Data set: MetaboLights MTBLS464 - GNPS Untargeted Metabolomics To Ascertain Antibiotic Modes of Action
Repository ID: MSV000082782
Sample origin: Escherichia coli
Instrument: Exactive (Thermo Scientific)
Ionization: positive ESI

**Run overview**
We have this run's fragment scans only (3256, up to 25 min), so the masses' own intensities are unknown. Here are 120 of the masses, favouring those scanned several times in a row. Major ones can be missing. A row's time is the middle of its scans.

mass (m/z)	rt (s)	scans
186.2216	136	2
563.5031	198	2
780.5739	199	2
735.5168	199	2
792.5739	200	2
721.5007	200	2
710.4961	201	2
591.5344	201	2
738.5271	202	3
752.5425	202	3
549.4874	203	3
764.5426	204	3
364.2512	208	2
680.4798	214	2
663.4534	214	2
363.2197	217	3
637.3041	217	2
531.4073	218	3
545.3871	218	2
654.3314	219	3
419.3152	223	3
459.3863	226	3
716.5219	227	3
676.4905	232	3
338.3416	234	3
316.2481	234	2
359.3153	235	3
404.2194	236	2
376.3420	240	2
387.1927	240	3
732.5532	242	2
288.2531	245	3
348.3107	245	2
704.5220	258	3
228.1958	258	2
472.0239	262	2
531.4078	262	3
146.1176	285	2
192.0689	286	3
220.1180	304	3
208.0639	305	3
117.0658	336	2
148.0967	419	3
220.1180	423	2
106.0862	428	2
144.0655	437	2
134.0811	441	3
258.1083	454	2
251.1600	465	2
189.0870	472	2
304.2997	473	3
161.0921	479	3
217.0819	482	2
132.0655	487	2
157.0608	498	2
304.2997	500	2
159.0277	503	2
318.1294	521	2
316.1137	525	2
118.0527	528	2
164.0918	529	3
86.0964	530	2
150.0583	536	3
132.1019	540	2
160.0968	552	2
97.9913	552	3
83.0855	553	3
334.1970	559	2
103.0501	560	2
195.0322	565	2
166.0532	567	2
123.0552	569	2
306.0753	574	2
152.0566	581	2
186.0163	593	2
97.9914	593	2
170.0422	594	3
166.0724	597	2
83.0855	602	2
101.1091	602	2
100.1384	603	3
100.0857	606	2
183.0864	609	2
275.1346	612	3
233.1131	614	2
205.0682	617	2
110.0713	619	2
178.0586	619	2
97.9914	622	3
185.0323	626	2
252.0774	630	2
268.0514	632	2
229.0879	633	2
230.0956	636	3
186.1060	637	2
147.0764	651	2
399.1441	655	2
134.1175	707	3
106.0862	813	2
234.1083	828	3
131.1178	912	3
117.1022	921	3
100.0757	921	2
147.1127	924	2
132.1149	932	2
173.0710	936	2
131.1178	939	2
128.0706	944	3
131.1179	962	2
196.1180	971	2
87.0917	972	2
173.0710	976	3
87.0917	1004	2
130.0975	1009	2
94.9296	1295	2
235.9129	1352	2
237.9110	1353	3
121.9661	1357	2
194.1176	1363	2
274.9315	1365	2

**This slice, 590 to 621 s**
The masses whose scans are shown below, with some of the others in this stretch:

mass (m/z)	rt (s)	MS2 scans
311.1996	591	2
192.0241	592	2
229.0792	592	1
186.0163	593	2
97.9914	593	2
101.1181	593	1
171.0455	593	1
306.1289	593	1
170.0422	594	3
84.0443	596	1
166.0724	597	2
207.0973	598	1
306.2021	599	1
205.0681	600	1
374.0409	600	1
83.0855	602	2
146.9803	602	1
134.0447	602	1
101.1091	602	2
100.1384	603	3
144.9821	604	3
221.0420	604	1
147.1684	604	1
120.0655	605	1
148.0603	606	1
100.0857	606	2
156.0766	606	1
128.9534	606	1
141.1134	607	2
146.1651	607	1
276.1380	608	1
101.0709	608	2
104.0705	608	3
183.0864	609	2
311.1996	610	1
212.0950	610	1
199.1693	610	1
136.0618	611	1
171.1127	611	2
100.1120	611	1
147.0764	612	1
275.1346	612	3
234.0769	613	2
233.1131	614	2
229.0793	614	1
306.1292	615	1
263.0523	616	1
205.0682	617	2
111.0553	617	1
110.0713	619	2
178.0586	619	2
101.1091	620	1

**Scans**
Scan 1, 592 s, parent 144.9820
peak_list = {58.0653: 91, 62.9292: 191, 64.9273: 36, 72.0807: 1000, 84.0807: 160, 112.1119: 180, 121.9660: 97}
No formula scored well. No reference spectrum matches.

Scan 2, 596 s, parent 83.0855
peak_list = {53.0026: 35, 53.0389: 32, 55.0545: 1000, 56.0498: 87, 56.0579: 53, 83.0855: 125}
The ion is C6H11+.

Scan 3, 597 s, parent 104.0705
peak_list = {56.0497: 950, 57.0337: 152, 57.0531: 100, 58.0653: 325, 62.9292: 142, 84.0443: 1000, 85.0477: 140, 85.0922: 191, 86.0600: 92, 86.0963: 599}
Losses from the precursor: CH2O2 to 58.0653. Likely formula C4H9NO2 ([M+H]+, ion C4H10NO2+).

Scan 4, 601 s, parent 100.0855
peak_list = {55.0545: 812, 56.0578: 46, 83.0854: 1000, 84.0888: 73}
Fragments with one fitting formula: 55.0545 C4H7+. No formula scored well. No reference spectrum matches.

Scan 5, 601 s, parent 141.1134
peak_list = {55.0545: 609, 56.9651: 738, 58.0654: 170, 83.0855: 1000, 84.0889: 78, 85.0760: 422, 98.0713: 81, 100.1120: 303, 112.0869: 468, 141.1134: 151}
Likely formula C6H12N4 ([M+H]+, ion C6H13N4+).

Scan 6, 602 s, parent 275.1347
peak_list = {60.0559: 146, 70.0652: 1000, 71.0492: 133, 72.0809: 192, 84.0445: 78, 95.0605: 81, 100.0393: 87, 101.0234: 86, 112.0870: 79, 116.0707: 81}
Likely formula C10H18N4O5 ([M+H]+, ion C10H19N4O5+).

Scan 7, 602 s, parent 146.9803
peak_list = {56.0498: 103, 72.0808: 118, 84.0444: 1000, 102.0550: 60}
No formula scored well. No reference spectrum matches.

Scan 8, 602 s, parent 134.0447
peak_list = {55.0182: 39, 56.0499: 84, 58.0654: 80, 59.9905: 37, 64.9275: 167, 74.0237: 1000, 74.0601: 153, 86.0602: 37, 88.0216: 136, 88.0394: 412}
Best structure, with high confidence: Aspartic acid, NC(CC(=O)O)C(=O)O (C4H7NO4, [M+H]+).
Structure candidates for C4H7NO4 [M+H]+, most likely first:
- Aspartic acid, NC(CC(=O)O)C(=O)O 0.94
- none of these 0.06

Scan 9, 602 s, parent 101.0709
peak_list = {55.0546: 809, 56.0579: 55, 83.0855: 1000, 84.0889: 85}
Likely formula C4H8N2O ([M+H]+, ion C4H9N2O+). Some main peaks are unassigned, so the spectrum may be mixed.

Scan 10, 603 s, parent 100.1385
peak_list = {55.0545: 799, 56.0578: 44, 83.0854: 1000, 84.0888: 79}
No formula scored well. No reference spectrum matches.

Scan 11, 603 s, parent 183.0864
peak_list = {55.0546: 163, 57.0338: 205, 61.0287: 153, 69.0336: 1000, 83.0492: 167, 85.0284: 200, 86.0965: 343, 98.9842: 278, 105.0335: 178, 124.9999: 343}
Fragments with one fitting formula: 61.0287 C2H5O2+. No formula scored well. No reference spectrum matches.

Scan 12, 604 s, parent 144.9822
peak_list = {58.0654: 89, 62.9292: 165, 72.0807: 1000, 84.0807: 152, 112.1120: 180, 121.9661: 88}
No formula scored well. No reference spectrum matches.

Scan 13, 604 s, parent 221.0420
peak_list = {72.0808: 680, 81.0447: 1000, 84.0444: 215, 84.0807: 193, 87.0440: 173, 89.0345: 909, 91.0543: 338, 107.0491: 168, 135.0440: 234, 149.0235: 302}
Fragments with one fitting formula: 91.0543 C7H7+, 87.0440 C4H7O2+, 84.0444 C4H6NO+, 81.0447 C4H5N2+, 72.0808 C4H10N+. Possible markers: 91.0543 (benzyl or tropylium), 84.0444 (glutamate or glutamine fragment). No formula scored well. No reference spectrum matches.

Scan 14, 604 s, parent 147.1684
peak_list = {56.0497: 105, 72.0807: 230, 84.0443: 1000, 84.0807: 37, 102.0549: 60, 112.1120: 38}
The ion is C7H20N3+. The selected precursor is its M+1 isotope peak.

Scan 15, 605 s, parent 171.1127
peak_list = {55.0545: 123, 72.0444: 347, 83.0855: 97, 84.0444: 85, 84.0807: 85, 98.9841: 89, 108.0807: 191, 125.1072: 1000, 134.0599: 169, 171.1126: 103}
Likely formula C8H14N2O2 ([M+H]+, ion C8H15N2O2+).

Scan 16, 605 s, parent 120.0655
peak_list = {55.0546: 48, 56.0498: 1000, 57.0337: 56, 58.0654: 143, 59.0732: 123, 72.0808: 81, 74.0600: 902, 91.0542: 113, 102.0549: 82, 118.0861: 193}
Likely formula C4H9NO3 ([M+H]+, ion C4H10NO3+).
Structure candidates for C4H9NO3 [M+H]+, most likely first:
- threonine, CC(O)C(N)C(=O)O 0.12
- none of these 0.88

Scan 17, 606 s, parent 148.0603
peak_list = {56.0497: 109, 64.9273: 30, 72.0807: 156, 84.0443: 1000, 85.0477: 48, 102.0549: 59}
Best structure, with high confidence: glutamic acid, NC(CCC(=O)O)C(=O)O (C5H9NO4, [M+H]+). Class: Carboxylic acids and derivatives.
Structure candidates for C5H9NO4 [M+H]+, most likely first:
- glutamic acid, NC(CCC(=O)O)C(=O)O 0.91
- none of these 0.09

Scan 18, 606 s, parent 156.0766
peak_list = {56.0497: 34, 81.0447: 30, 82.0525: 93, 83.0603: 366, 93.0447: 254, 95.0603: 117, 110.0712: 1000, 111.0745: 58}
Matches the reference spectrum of histidine. Formula C6H9N3O2, ion [M+H]+, structure NC(Cc1c[nH]cn1)C(=O)O.

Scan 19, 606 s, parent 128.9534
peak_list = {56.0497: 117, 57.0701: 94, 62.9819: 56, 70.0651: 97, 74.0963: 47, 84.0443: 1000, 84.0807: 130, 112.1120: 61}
No formula scored well. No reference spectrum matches.

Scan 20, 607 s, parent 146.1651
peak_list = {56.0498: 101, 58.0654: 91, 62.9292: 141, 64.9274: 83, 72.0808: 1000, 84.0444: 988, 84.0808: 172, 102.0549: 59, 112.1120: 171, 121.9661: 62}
Likely spermidine, NCCCCNCCCN or a close isomer (C7H19N3, [M+H]+). Some main peaks are unassigned, so the spectrum may be mixed.

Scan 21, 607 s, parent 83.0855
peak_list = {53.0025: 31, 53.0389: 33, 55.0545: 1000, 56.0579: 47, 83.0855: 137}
The ion is C6H11+.

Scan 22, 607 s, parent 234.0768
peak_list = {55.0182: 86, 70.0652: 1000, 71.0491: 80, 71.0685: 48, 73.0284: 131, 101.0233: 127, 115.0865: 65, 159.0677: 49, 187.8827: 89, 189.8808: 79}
The ion is C7H17NNaO4S+. Another ion of the same compound would help confirm this.

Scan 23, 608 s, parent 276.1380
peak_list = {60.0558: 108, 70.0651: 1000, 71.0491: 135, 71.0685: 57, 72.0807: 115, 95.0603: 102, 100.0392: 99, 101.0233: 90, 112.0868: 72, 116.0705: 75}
Likely formula C10H18N4O5 ([M+H]+, ion C10H19N4O5+). The selected precursor is its M+1 isotope peak.

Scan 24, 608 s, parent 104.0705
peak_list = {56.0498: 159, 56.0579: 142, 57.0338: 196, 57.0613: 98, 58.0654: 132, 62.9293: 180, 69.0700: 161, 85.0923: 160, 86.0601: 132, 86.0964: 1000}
Losses from the precursor: H2O to 86.0601, CH2O2 to 58.0654. Likely formula C4H9NO2 ([M+H]+, ion C4H10NO2+). Some main peaks are unassigned, so the spectrum may be mixed.

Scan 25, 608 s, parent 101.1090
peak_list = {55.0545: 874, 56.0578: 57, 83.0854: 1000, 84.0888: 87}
Fragments with one fitting formula: 55.0545 C4H7+. No formula scored well. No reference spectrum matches.

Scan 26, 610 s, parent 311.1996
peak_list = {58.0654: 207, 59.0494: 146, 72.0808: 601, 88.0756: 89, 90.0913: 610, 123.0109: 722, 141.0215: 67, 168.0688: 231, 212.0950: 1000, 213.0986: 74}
Fragments with one fitting formula: 90.0913 C4H12NO+, 88.0756 C4H10NO+, 72.0808 C4H10N+, 59.0494 C3H7O+, 58.0654 C3H8N+. No formula scored well. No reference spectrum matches.

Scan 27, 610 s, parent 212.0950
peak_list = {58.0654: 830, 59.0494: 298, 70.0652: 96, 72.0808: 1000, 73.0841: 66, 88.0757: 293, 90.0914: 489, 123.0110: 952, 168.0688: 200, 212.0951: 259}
The ion is C7H18NO4S+. Class: Organic sulfonic acids and derivatives.

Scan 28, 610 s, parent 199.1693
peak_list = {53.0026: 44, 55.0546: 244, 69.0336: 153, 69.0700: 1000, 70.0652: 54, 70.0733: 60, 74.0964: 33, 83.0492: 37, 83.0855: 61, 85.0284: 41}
The ion is C12H23O2+.

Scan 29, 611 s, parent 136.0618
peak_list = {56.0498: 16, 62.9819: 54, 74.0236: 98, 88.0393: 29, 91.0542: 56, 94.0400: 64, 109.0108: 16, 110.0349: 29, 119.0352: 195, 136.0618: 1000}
Losses from the precursor: NH3 to 119.0352. The ion is C5H6N5+.

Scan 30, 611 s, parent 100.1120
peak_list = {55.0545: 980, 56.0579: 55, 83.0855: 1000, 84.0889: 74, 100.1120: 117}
The ion is C6H14N+.

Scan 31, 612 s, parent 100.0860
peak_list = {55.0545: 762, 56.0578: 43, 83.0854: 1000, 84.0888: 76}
Fragments with one fitting formula: 55.0545 C4H7+. No formula scored well. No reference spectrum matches.

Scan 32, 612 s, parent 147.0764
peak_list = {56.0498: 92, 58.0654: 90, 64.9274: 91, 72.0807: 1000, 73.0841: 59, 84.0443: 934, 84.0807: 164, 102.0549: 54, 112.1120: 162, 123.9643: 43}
The ion is C5H11N2O3+.

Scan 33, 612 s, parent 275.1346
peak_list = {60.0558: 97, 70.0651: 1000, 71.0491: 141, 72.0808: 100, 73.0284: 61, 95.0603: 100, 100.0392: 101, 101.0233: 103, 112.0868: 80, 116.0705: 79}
Likely formula C10H18N4O5 ([M+H]+, ion C10H19N4O5+).

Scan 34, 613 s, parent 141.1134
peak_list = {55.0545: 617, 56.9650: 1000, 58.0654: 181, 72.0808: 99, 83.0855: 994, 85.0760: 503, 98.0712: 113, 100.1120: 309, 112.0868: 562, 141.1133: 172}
Likely formula C6H12N4 ([M+H]+, ion C6H13N4+).

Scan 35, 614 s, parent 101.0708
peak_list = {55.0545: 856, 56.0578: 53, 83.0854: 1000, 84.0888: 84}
Likely formula C4H8N2O ([M+H]+, ion C4H9N2O+). Some main peaks are unassigned, so the spectrum may be mixed.

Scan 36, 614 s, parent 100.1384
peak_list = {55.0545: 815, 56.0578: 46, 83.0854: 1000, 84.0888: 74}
No formula scored well. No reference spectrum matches.

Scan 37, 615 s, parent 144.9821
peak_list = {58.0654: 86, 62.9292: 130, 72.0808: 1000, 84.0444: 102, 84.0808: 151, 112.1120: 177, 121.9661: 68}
No formula scored well. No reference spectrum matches.

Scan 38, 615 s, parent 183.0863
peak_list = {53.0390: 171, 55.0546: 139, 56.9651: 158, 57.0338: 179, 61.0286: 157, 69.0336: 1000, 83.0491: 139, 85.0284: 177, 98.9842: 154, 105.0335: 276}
[M+H]+ of C6H14O6. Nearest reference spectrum Mannitol, OCC(O)C(O)C(O)C(O)CO; the fit is partial, so an isomer is as likely.

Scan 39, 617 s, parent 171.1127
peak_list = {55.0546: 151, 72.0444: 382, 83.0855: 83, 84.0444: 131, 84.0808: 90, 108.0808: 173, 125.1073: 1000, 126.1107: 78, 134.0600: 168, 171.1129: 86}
Likely formula C8H14N2O2 ([M+H]+, ion C8H15N2O2+).

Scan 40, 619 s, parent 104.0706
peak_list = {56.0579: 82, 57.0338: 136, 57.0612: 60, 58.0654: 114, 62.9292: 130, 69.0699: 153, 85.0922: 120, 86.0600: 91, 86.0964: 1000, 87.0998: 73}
Losses from the precursor: CH2O2 to 58.0654. Likely formula C4H9NO2 ([M+H]+, ion C4H10NO2+). Some main peaks are unassigned, so the spectrum may be mixed.

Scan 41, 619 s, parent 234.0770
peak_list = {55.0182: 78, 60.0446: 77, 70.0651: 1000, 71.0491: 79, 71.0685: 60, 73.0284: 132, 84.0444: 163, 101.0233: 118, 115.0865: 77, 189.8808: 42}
The ion is C7H17NNaO4S+. Another ion of the same compound would help confirm this.

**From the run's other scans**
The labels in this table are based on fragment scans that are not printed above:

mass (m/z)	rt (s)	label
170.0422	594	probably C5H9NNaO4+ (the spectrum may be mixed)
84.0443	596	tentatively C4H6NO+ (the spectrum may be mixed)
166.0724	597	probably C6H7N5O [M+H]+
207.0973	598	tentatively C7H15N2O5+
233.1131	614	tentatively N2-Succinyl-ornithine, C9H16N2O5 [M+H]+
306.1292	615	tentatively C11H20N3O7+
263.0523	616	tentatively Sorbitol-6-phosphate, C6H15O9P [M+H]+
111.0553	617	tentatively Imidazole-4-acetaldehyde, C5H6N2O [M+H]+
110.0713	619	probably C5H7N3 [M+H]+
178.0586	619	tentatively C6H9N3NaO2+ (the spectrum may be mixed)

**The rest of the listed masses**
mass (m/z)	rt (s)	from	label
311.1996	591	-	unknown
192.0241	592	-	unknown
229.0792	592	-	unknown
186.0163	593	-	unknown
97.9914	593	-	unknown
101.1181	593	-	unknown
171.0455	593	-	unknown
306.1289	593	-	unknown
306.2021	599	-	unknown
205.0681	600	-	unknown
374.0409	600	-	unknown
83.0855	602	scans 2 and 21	C6H11+
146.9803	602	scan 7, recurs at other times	unknown (perhaps background, or a peak's tail)
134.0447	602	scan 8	Aspartic acid, C4H7NO4 [M+H]+
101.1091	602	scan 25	unknown
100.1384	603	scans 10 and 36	unknown
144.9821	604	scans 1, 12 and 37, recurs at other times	unknown (perhaps background, or a peak's tail)
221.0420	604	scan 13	unknown
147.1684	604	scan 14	perhaps an isotope peak of C7H20N3+
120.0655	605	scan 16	probably C4H9NO3 [M+H]+
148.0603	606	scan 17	glutamic acid, C5H9NO4 [M+H]+
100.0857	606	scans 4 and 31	unknown
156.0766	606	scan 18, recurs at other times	putatively histidine, C6H9N3O2 [M+H]+ (perhaps background, or a peak's tail)
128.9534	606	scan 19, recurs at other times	unknown (perhaps background, or a peak's tail)
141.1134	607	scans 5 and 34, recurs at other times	probably C6H12N4 [M+H]+ (perhaps background, or a peak's tail)
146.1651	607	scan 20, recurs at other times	likely spermidine or an isomer, C7H19N3 [M+H]+ (the spectrum may be mixed) (perhaps background, or a peak's tail)
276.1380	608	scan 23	perhaps an isotope peak of C10H19N4O5+
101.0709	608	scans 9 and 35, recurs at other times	probably C4H8N2O [M+H]+ (the spectrum may be mixed) (perhaps background, or a peak's tail)
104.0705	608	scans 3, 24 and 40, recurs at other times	probably C4H9NO2 [M+H]+ (perhaps background, or a peak's tail)
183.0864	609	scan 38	tentatively Mannitol or an isomer, C6H14O6 [M+H]+
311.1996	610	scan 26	unknown
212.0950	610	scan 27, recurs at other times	C7H18NO4S+ (perhaps background, or a peak's tail)
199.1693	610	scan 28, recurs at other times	C12H23O2+ (perhaps background, or a peak's tail)
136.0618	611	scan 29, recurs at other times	probably C5H6N5+ (perhaps background, or a peak's tail)
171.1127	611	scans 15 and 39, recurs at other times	probably C8H14N2O2 [M+H]+ (perhaps background, or a peak's tail)
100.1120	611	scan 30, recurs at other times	C6H14N+ (perhaps background, or a peak's tail)
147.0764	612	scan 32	C5H11N2O3+
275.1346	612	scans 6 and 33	probably C10H18N4O5 [M+H]+
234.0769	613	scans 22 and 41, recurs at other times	probably C7H17NNaO4S+ (perhaps background, or a peak's tail)
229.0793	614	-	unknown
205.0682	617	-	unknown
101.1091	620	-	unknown